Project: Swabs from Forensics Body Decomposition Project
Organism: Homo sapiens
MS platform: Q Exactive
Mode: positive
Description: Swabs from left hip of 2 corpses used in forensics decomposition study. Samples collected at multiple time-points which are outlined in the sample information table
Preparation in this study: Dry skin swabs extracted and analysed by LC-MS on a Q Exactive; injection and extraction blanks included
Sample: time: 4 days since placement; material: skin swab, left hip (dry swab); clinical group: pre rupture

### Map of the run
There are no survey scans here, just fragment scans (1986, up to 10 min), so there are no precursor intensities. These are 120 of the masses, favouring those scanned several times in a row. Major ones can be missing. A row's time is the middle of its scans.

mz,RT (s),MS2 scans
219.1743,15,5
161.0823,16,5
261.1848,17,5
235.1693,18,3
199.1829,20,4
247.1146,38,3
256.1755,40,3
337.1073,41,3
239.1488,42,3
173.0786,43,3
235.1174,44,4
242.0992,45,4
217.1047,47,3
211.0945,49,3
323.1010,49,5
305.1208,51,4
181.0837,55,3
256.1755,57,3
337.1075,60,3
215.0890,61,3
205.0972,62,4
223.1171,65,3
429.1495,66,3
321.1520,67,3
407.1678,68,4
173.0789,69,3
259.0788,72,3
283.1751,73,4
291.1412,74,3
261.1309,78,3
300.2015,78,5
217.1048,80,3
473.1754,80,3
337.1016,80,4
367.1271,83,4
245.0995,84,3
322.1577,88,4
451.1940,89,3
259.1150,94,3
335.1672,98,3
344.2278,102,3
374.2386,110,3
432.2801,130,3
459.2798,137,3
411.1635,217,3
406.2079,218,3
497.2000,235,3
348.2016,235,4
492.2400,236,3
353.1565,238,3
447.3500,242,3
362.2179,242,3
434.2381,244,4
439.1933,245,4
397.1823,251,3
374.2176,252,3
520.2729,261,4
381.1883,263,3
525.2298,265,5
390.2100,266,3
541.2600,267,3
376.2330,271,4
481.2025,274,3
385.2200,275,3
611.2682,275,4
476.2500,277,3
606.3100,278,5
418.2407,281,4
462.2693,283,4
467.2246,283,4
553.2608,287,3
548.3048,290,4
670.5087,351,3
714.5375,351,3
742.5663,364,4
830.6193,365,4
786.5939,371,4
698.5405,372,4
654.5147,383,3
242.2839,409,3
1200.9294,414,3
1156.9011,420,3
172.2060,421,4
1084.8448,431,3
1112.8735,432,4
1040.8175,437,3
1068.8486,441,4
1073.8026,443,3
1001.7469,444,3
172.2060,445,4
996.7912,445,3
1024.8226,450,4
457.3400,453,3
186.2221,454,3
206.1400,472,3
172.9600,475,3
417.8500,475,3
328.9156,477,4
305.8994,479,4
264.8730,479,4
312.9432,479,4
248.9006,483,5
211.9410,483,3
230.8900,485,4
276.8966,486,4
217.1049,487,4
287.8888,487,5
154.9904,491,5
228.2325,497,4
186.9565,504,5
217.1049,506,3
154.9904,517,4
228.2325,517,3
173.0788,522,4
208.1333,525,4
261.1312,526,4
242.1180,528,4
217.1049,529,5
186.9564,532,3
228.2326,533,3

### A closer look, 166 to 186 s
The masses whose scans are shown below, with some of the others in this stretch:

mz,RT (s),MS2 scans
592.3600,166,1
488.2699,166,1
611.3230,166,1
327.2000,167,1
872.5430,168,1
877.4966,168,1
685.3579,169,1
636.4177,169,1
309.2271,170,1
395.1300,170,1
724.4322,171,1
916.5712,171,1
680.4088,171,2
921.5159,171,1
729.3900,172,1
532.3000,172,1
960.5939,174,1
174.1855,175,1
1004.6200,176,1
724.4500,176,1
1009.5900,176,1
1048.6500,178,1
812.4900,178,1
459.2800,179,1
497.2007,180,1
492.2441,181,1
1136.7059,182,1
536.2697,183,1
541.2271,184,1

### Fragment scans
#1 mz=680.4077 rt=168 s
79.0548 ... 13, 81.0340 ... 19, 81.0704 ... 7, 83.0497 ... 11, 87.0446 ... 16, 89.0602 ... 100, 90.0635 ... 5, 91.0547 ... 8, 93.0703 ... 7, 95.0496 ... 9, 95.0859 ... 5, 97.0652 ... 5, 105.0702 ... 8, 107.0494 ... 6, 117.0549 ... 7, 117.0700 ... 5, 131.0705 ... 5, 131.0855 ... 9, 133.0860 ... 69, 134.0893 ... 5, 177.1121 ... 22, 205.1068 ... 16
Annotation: Formula candidates: C29H62NO16+ 0.13. By mass alone: 131.0855 C10H11+, 131.0705 C6H11O3+, 117.0549 C5H9O3+, 107.0494 C7H7O+, 105.0702 C8H9+, 97.0652 C6H9O+, 95.0859 C7H11+, 95.0496 C6H7O+, 93.0703 C7H9+, 91.0547 C7H7+, 89.0602 C4H9O2+, 87.0446 C4H7O2+, 83.0497 C5H7O+, 81.0704 C6H9+, 81.0340 C5H5O+, 79.0548 C6H7+. Often a marker: 89.0602 (polyethylene glycol unit); isomers are possible.

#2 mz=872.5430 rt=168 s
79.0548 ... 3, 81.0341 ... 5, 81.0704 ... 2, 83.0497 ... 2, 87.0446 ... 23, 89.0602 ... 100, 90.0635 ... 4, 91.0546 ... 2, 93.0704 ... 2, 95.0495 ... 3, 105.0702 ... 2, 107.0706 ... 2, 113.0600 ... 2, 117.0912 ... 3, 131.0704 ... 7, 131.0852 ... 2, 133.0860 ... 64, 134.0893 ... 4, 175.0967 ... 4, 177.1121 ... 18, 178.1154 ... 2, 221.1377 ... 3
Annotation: Likely OCCOCCOCCOCCOCCOCCOCCOCCOCCOCCOCCOCCOCCOCCOCCOCCOCCOCCOCCO (C38H78O20, [M+NH4]+). Likely class: Organooxygen compounds.
Peak formulas, by exact mass:
  81.0341 C5H5O+
  87.0446 C4H7O2+
  89.0602 C4H9O2+ (piece *CCOCCO)
  131.0704 C6H11O3+
  175.0967 C8H15O4+
Ranked candidates for C38H78O20 [M+NH4]+:
  OCCOCCOCCOCCOCCOCCOCCOCCOCCOCCOCCOCCOCCOCCOCCOCCOCCOCCOCCO: 0.72
  not listed: 0.28

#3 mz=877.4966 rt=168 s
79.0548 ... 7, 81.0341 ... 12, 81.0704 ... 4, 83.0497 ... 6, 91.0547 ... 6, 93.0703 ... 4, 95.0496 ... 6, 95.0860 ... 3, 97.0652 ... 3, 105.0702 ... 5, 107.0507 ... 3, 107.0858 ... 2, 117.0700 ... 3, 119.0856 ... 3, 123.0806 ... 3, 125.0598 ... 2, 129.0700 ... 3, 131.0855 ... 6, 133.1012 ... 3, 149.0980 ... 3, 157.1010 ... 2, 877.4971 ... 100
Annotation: Comes out with scan 2, and together they fit one molecule, C38H78O20, as [M+NH4]+ there and [M+Na]+ here. Tentatively OCCOCCOCCOCCOCCOCCOCCOCCOCCOCCOCCOCCOCCOCCOCCOCCOCCOCCOCCO (C38H78O20, [M+Na]+). Another ion of the same compound would help confirm this.
Peak formulas, by exact mass:
  79.0548 C6H7+
  81.0341 C5H5O+
  81.0704 C6H9+
  83.0497 C5H7O+
  91.0547 C7H7+
  93.0703 C7H9+
  95.0496 C6H7O+
  95.0860 C7H11+
  97.0652 C6H9O+
  105.0702 C8H9+
  107.0858 C8H11+
  117.0700 C9H9+
  119.0856 C9H11+
  123.0806 C8H11O+
  125.0598 C7H9O2+
  129.0700 C10H9+
  131.0855 C10H11+
  157.1010 C12H13+
  877.4971 C38H78NaO20+ precursor

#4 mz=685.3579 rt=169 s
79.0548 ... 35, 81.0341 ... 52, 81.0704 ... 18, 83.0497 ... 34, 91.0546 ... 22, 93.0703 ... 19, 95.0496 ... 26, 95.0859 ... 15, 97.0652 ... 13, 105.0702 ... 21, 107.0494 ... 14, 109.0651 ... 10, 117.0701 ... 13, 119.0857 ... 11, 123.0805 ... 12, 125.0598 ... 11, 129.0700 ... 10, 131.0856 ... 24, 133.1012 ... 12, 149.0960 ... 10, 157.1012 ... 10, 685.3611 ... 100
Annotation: Formula candidates: C38H53O11+ 0.77. Top candidate: [M+H]+ of C38H52O11. Under C38H53O11+: assigned product ions: 157.1012 C12H13+, 149.0960 C10H13O+, 131.0856 C10H11+, 129.0700 C10H9+, 125.0598 C7H9O2+, 123.0805 C8H11O+, 119.0857 C9H11+, 117.0701 C9H9+, 109.0651 C7H9O+, 107.0494 C7H7O+, 105.0702 C8H9+, 97.0652 C6H9O+, 95.0859 C7H11+, 95.0496 C6H7O+, 93.0703 C7H9+, 91.0546 C7H7+, 83.0497 C5H7O+, 81.0704 C6H9+, 81.0341 C5H5O+, 79.0548 C6H7+.

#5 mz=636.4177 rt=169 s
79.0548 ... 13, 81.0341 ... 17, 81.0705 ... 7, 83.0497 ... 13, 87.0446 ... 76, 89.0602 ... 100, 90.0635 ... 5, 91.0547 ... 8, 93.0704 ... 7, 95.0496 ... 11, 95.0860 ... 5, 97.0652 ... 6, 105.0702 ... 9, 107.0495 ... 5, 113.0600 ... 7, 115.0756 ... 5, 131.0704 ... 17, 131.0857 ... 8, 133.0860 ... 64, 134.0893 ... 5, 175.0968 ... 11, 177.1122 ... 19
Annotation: C28H62NO14+; most likely C28H58O14 as [M+NH4]+. No structure assigned.
Peak formulas, by exact mass:
  79.0548 C6H7+
  81.0341 C5H5O+
  81.0705 C6H9+
  83.0497 C5H7O+
  87.0446 C4H7O2+
  89.0602 C4H9O2+
  91.0547 C7H7+
  93.0704 C7H9+
  95.0496 C6H7O+
  95.0860 C7H11+
  97.0652 C6H9O+
  105.0702 C8H9+
  107.0495 C7H7O+
  113.0600 C6H9O2+
  115.0756 C6H11O2+
  131.0704 C6H11O3+
  131.0857 C10H11+
  175.0968 C8H15O4+
Ranked candidates for C28H58O14 [M+NH4]+:
  CCOCCOCCOCCOCCOCCOCCOCCOCCOCCOCCOCCOCCOCCO: 0.11
  OCCOCCOCCOCCOCCOCCOCCCCOCCOCCOCCOCCOCCOCCO (in silico): 0.05
  not listed: 0.84

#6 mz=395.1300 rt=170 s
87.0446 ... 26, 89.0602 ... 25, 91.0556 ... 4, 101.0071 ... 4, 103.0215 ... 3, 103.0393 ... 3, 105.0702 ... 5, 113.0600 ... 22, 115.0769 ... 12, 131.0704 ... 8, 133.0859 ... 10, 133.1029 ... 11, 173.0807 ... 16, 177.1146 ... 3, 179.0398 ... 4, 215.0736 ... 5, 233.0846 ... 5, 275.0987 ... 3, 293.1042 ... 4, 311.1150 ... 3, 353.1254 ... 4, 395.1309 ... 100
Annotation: By mass alone: 113.0600 C6H9O2+, 105.0702 C8H9+, 103.0393 C4H7O3+, 89.0602 C4H9O2+, 87.0446 C4H7O2+. Often a marker: 89.0602 (polyethylene glycol unit); isomers are possible.

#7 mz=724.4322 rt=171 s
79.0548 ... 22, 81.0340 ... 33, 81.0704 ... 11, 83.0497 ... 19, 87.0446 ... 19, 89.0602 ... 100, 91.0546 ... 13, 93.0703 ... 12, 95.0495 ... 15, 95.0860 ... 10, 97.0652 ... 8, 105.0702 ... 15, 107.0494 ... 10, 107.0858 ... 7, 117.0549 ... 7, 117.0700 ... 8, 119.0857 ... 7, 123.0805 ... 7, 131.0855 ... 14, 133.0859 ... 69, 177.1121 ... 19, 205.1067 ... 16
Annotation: C31H66NO17+; most likely C31H62O17 as [M+NH4]+. No structure assigned. A better scan would help confirm this.
Peak formulas, by exact mass:
  79.0548 C6H7+
  81.0340 C5H5O+
  81.0704 C6H9+
  83.0497 C5H7O+
  87.0446 C4H7O2+
  89.0602 C4H9O2+
  91.0546 C7H7+
  93.0703 C7H9+
  95.0495 C6H7O+
  95.0860 C7H11+
  97.0652 C6H9O+
  105.0702 C8H9+
  107.0494 C7H7O+
  107.0858 C8H11+
  117.0549 C5H9O3+
  117.0700 C9H9+
  119.0857 C9H11+
  123.0805 C8H11O+
  131.0855 C10H11+
  205.1067 C9H17O5+
Ranked candidates for C31H62O17 [M+NH4]+:
  O=C(O)CCOCCOCCOCCOCCOCCOCCOCCOCCOCCOCCOCCOCCOCCOCCO: 0.22
  COC(=O)COCCOCCOCCOCCOCCOCCOCCOCCOCCOCCOCCOCCOCCOCCO: 0.14
  not listed: 0.64

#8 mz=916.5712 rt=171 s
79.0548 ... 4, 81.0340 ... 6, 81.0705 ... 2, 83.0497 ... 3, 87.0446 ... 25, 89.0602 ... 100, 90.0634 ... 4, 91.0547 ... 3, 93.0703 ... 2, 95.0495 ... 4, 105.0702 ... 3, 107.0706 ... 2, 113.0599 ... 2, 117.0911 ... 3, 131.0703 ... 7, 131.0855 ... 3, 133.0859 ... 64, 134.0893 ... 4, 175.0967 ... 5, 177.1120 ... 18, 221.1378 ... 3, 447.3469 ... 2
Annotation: Likely OCCOCCOCCOCCOCCOCCOCCOCCOCCOCCOCCOCCOCCOCCOCCOCCOCCOCCOCCOCCO (C40H82O21, [M+NH4]+).
Peak formulas, by exact mass:
  81.0340 C5H5O+
  87.0446 C4H7O2+
  89.0602 C4H9O2+ (piece *CCOCCO)
  131.0703 C6H11O3+
  175.0967 C8H15O4+
Ranked candidates for C40H82O21 [M+NH4]+:
  OCCOCCOCCOCCOCCOCCOCCOCCOCCOCCOCCOCCOCCOCCOCCOCCOCCOCCOCCOCCO: 0.75
  not listed: 0.25

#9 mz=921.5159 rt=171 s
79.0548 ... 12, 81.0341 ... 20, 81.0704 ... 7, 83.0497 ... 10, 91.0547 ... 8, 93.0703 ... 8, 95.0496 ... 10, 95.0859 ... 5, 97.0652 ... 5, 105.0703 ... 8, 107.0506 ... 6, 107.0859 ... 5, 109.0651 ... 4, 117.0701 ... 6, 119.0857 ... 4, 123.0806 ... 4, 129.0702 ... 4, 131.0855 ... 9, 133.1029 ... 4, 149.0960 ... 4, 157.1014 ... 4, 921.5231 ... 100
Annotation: By mass alone: 157.1014 C12H13+, 131.0855 C10H11+, 129.0702 C10H9+, 123.0806 C8H11O+, 119.0857 C9H11+, 117.0701 C9H9+, 109.0651 C7H9O+, 107.0859 C8H11+, 105.0703 C8H9+, 97.0652 C6H9O+, 95.0859 C7H11+, 95.0496 C6H7O+, 93.0703 C7H9+, 91.0547 C7H7+, 83.0497 C5H7O+, 81.0704 C6H9+, 81.0341 C5H5O+, 79.0548 C6H7+. Often a marker: 91.0547 (benzyl or tropylium); isomers are possible.

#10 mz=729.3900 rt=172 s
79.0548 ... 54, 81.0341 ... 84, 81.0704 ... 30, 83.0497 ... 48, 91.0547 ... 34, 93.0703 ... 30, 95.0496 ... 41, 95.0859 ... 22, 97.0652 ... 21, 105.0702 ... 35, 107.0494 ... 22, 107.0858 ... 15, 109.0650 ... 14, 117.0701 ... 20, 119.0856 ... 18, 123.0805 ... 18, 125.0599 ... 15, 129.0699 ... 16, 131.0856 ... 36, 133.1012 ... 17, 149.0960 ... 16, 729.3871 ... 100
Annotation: Elutes with scan 7, and together they fit one molecule, C31H62O17, as [M+NH4]+ there and [M+Na]+ here. The ion is then C31H62NaO17+.
Peak formulas, by exact mass:
  79.0548 C6H7+
  81.0341 C5H5O+
  81.0704 C6H9+
  83.0497 C5H7O+
  91.0547 C7H7+
  93.0703 C7H9+
  95.0496 C6H7O+
  95.0859 C7H11+
  97.0652 C6H9O+
  105.0702 C8H9+
  107.0494 C7H7O+
  107.0858 C8H11+
  109.0650 C7H9O+
  117.0701 C9H9+
  119.0856 C9H11+
  123.0805 C8H11O+
  125.0599 C7H9O2+
  129.0699 C10H9+
  131.0856 C10H11+
  149.0960 C10H13O+
  729.3871 C31H62NaO17+ precursor

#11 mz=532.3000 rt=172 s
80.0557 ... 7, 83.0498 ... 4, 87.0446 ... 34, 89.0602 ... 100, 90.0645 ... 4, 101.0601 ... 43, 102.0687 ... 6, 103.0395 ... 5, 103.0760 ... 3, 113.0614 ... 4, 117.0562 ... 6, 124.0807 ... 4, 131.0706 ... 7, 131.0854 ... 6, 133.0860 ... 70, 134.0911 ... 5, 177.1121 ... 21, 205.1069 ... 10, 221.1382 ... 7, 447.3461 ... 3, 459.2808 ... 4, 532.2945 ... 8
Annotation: By mass alone: 131.0854 C10H11+, 131.0706 C6H11O3+, 101.0601 C5H9O2+, 89.0602 C4H9O2+, 87.0446 C4H7O2+. Often a marker: 89.0602 (polyethylene glycol unit); isomers are possible.

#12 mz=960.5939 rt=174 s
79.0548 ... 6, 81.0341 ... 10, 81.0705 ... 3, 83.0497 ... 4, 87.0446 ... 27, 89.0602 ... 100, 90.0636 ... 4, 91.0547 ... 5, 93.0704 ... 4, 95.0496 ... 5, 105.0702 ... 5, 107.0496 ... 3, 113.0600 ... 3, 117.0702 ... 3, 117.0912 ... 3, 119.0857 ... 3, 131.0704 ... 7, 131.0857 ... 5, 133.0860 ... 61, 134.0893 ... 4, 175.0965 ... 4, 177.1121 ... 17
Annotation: Likely OCCOCCOCCOCCOCCOCCOCCOCCOCCOCCOCCOCCOCCOCCOCCOCCOCCOCCOCCOCCOCCO (C42H86O22, [M+NH4]+). A better scan would help confirm this.
Peak formulas, by exact mass:
  79.0548 C6H7+
  81.0341 C5H5O+
  83.0497 C5H7O+
  87.0446 C4H7O2+
  89.0602 C4H9O2+ (piece *CCOCCO)
  91.0547 C7H7+
  93.0704 C7H9+
  95.0496 C6H7O+
  105.0702 C8H9+
  131.0704 C6H11O3+
  131.0857 C10H11+
  175.0965 C8H15O4+
Ranked candidates for C42H86O22 [M+NH4]+:
  OCCOCCOCCOCCOCCOCCOCCOCCOCCOCCOCCOCCOCCOCCOCCOCCOCCOCCOCCOCCOCCO: 0.72
  not listed: 0.28

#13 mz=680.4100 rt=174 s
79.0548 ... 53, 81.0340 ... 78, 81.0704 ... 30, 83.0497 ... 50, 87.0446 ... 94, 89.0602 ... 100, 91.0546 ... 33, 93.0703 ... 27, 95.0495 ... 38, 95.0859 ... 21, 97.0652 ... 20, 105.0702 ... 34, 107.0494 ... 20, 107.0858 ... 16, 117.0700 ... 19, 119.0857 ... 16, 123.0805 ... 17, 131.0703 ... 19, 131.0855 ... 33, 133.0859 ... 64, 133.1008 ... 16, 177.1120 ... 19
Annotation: By mass alone: 131.0855 C10H11+, 119.0857 C9H11+, 117.0700 C9H9+, 107.0858 C8H11+, 107.0494 C7H7O+, 105.0702 C8H9+, 97.0652 C6H9O+, 95.0859 C7H11+, 95.0495 C6H7O+, 93.0703 C7H9+, 91.0546 C7H7+, 89.0602 C4H9O2+, 87.0446 C4H7O2+, 83.0497 C5H7O+, 81.0704 C6H9+, 81.0340 C5H5O+, 79.0548 C6H7+. Often a marker: 91.0546 (benzyl or tropylium), 89.0602 (polyethylene glycol unit); isomers are possible.

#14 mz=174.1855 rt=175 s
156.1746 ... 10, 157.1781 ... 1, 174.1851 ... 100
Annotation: C10H24NO+; most likely C10H23NO as [M+H]+. No structure assigned.
Peak formulas, by exact mass:
  156.1746 C10H22N+
  174.1851 C10H24NO+ precursor
Ranked candidates for C10H23NO [M+H]+:
  1-(heptylamino)propan-2-ol, CCCCCCCNCC(C)O: 0.10
  not listed: 0.90

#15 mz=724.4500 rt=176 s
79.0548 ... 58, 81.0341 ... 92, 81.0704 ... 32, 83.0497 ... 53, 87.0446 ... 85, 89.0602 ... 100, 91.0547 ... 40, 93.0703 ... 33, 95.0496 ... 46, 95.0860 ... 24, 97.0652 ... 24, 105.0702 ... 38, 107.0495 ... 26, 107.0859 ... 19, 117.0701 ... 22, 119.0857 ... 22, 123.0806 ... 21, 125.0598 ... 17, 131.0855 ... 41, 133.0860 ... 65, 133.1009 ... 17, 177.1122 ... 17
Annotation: Formula candidates: C35H66NO14+ 0.11. By mass alone: 131.0855 C10H11+, 119.0857 C9H11+, 117.0701 C9H9+, 107.0859 C8H11+, 107.0495 C7H7O+, 105.0702 C8H9+, 97.0652 C6H9O+, 95.0860 C7H11+, 95.0496 C6H7O+, 93.0703 C7H9+, 91.0547 C7H7+, 89.0602 C4H9O2+, 87.0446 C4H7O2+, 83.0497 C5H7O+, 81.0704 C6H9+, 81.0341 C5H5O+, 79.0548 C6H7+. Often a marker: 91.0547 (benzyl or tropylium), 89.0602 (polyethylene glycol unit); isomers are possible.

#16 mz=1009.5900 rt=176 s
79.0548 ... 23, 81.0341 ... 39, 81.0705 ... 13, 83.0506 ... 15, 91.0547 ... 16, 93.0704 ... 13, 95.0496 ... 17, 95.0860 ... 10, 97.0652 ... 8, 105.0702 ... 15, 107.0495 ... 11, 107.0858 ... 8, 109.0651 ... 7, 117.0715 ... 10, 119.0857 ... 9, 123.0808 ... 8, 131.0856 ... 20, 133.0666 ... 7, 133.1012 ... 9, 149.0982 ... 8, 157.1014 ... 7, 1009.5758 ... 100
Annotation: By mass alone: 157.1014 C12H13+, 131.0856 C10H11+, 123.0808 C8H11O+, 119.0857 C9H11+, 109.0651 C7H9O+, 107.0858 C8H11+, 107.0495 C7H7O+, 105.0702 C8H9+, 97.0652 C6H9O+, 95.0860 C7H11+, 95.0496 C6H7O+, 93.0704 C7H9+, 91.0547 C7H7+, 81.0705 C6H9+, 81.0341 C5H5O+, 79.0548 C6H7+. Often a marker: 91.0547 (benzyl or tropylium); isomers are possible.

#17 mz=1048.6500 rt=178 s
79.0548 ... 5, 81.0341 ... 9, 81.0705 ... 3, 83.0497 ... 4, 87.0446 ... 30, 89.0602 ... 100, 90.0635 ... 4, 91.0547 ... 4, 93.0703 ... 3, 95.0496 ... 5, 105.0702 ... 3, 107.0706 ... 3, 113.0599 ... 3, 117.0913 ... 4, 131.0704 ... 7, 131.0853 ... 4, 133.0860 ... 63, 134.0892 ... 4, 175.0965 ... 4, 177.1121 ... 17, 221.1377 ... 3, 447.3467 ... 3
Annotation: Tentatively OCCOCCOCCOCCOCCOCCOCCOCCOCCOCCOCCOCCOCCOCCOCCOCCOCCOCCOCCOCCOCCOCCOCCO (C46H94O24, [M+NH4]+). A better scan would help confirm this.
Peak formulas, by exact mass:
  79.0548 C6H7+
  81.0341 C5H5O+
  87.0446 C4H7O2+
  89.0602 C4H9O2+
  95.0496 C6H7O+
  131.0704 C6H11O3+
  175.0965 C8H15O4+
Ranked candidates for C46H94O24 [M+NH4]+:
  OCCOCCOCCOCCOCCOCCOCCOCCOCCOCCOCCOCCOCCOCCOCCOCCOCCOCCOCCOCCOCCOCCOCCO: 0.58
  not listed: 0.42

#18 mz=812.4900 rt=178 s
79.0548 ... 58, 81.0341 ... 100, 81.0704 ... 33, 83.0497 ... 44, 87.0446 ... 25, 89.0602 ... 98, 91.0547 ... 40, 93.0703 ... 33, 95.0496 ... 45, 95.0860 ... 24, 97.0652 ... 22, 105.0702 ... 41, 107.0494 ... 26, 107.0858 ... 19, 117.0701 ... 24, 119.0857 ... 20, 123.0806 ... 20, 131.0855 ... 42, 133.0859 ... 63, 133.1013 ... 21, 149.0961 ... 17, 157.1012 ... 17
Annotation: By mass alone: 157.1012 C12H13+, 131.0855 C10H11+, 123.0806 C8H11O+, 119.0857 C9H11+, 117.0701 C9H9+, 107.0858 C8H11+, 107.0494 C7H7O+, 105.0702 C8H9+, 97.0652 C6H9O+, 95.0860 C7H11+, 95.0496 C6H7O+, 93.0703 C7H9+, 91.0547 C7H7+, 89.0602 C4H9O2+, 87.0446 C4H7O2+, 83.0497 C5H7O+, 81.0704 C6H9+, 81.0341 C5H5O+, 79.0548 C6H7+. Often a marker: 91.0547 (benzyl or tropylium), 89.0602 (polyethylene glycol unit); isomers are possible.

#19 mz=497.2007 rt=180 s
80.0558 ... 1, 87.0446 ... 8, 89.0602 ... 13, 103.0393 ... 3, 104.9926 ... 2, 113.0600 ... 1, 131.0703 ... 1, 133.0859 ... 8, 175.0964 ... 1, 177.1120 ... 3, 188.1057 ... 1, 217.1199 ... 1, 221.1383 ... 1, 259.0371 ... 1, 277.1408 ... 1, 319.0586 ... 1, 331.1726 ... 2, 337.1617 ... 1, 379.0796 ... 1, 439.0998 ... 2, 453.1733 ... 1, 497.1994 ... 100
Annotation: C22H34NaO11+; most likely C22H34O11 as [M+Na]+. No structure assigned. Likely class: Benzene and substituted derivatives. Another ion of the same compound would help confirm this.
Peak formulas, by exact mass:
  87.0446 C4H7O2+
  89.0602 C4H9O2+
  103.0393 C4H7O3+
  113.0600 C6H9O2+
  131.0703 C6H11O3+
  175.0964 C8H15O4+
  217.1199 C12H18NaO2+
  221.1383 C10H21O5+
  277.1408 C14H22NaO4+
  331.1726 C14H28NaO7+
  337.1617 C16H26NaO6+
  453.1733 C20H30NaO10+
  497.1994 C22H34NaO11+ precursor

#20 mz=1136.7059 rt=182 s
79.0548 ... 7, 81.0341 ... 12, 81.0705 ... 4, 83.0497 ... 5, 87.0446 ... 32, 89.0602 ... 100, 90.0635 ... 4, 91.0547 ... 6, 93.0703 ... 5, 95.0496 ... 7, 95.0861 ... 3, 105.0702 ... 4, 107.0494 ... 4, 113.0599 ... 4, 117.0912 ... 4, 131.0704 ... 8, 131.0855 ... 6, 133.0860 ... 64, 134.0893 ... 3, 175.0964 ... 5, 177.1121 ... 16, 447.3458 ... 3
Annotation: Tentatively OCCOCCOCCOCCOCCOCCOCCOCCOCCOCCOCCOCCOCCOCCOCCOCCOCCOCCOCCOCCOCCOCCOCCOCCOCCO (C50H102O26, [M+NH4]+).
Peak formulas, by exact mass:
  79.0548 C6H7+
  81.0341 C5H5O+
  81.0705 C6H9+
  83.0497 C5H7O+
  87.0446 C4H7O2+
  89.0602 C4H9O2+
  91.0547 C7H7+
  93.0703 C7H9+
  95.0496 C6H7O+
  105.0702 C8H9+
  113.0599 C6H9O2+
  117.0912 C6H13O2+
  131.0704 C6H11O3+
  131.0855 C10H11+
  175.0964 C8H15O4+
Ranked candidates for C50H102O26 [M+NH4]+:
  OCCOCCOCCOCCOCCOCCOCCOCCOCCOCCOCCOCCOCCOCCOCCOCCOCCOCCOCCOCCOCCOCCOCCOCCOCCO: 0.63
  not listed: 0.37

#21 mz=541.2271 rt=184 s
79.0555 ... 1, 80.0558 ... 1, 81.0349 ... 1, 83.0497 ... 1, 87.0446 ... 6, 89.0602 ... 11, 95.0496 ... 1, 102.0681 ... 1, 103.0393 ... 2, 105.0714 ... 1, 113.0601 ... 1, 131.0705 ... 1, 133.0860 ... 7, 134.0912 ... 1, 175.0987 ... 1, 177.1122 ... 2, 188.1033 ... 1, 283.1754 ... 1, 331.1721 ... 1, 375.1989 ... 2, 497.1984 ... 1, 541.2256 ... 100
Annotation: C24H38NaO12+; most likely C24H38O12 as [M+Na]+. No structure assigned. Another ion of the same compound would help confirm this.
Peak formulas, by exact mass:
  83.0497 C5H7O+
  87.0446 C4H7O2+
  89.0602 C4H9O2+
  95.0496 C6H7O+
  103.0393 C4H7O3+
  113.0601 C6H9O2+
  131.0705 C6H11O3+
  283.1754 C12H27O7+
  331.1721 C14H28NaO7+
  375.1989 C16H32NaO8+
  497.1984 C22H34NaO11+
  541.2256 C24H38NaO12+ precursor

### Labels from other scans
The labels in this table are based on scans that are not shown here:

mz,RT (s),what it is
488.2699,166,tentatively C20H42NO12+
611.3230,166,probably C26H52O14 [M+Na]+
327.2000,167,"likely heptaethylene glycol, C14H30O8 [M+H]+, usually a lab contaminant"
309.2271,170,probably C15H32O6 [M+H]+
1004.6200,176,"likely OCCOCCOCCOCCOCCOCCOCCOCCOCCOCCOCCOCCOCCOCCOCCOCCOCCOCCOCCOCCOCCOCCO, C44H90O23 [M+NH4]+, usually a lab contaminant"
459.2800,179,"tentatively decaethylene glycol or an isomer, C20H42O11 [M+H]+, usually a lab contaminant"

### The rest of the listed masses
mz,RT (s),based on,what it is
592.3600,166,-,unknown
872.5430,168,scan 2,"likely OCCOCCOCCOCCOCCOCCOCCOCCOCCOCCOCCOCCOCCOCCOCCOCCOCCOCCOCCO, C38H78O20 [M+NH4]+, usually a lab contaminant"
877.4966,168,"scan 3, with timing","probably [M+Na]+ of the molecule that gives 872.5430 (C38H78O20), usually a lab contaminant"
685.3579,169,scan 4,unknown
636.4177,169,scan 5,probably C28H58O14 [M+NH4]+
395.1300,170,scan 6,unknown
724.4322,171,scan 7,probably C31H62O17 [M+NH4]+
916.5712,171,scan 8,"likely OCCOCCOCCOCCOCCOCCOCCOCCOCCOCCOCCOCCOCCOCCOCCOCCOCCOCCOCCOCCO, C40H82O21 [M+NH4]+, usually a lab contaminant"
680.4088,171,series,"probably a PEG-type polymer or detergent, one of a series 44.026 Da apart in neutral mass"
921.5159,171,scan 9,unknown
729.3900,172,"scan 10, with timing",probably [M+Na]+ of the molecule that gives 724.4322 (C31H62O17)
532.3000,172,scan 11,unknown
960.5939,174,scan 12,"likely OCCOCCOCCOCCOCCOCCOCCOCCOCCOCCOCCOCCOCCOCCOCCOCCOCCOCCOCCOCCOCCO, C42H86O22 [M+NH4]+, usually a lab contaminant"
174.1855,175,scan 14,probably C10H23NO [M+H]+
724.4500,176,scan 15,unknown
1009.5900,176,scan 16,unknown
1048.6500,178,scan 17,"tentatively OCCOCCOCCOCCOCCOCCOCCOCCOCCOCCOCCOCCOCCOCCOCCOCCOCCOCCOCCOCCOCCOCCOCCO, C46H94O24 [M+NH4]+, usually a lab contaminant"
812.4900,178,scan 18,unknown
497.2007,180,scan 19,probably C22H34O11 [M+Na]+
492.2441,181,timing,probably [M+NH4]+ of the molecule that gives 497.2007 (C22H34O11)
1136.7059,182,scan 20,"tentatively OCCOCCOCCOCCOCCOCCOCCOCCOCCOCCOCCOCCOCCOCCOCCOCCOCCOCCOCCOCCOCCOCCOCCOCCOCCO, C50H102O26 [M+NH4]+, usually a lab contaminant"
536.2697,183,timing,probably [M+NH4]+ of the molecule that gives 541.2271 (C24H38O12)
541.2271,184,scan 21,probably C24H38O12 [M+Na]+

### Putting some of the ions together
- At 168 s, 2 masses probably come from one molecule, likely OCCOCCOCCOCCOCCOCCOCCOCCOCCOCCOCCOCCOCCOCCOCCOCCOCCOCCOCCO (C38H78O20), usually a lab contaminant: 872.5430 [M+NH4]+ and 877.4966 [M+Na]+.
- At 171 s, 2 masses probably come from one molecule, C31H62O17: 724.4322 [M+NH4]+ and 729.3900 [M+Na]+.
- At 180 s, 2 masses probably come from one molecule, C22H34O11: 497.2007 [M+Na]+ and 492.2441 [M+NH4]+.
- At 184 s, 2 masses probably come from one molecule, C24H38O12: 541.2271 [M+Na]+ and 536.2697 [M+NH4]+.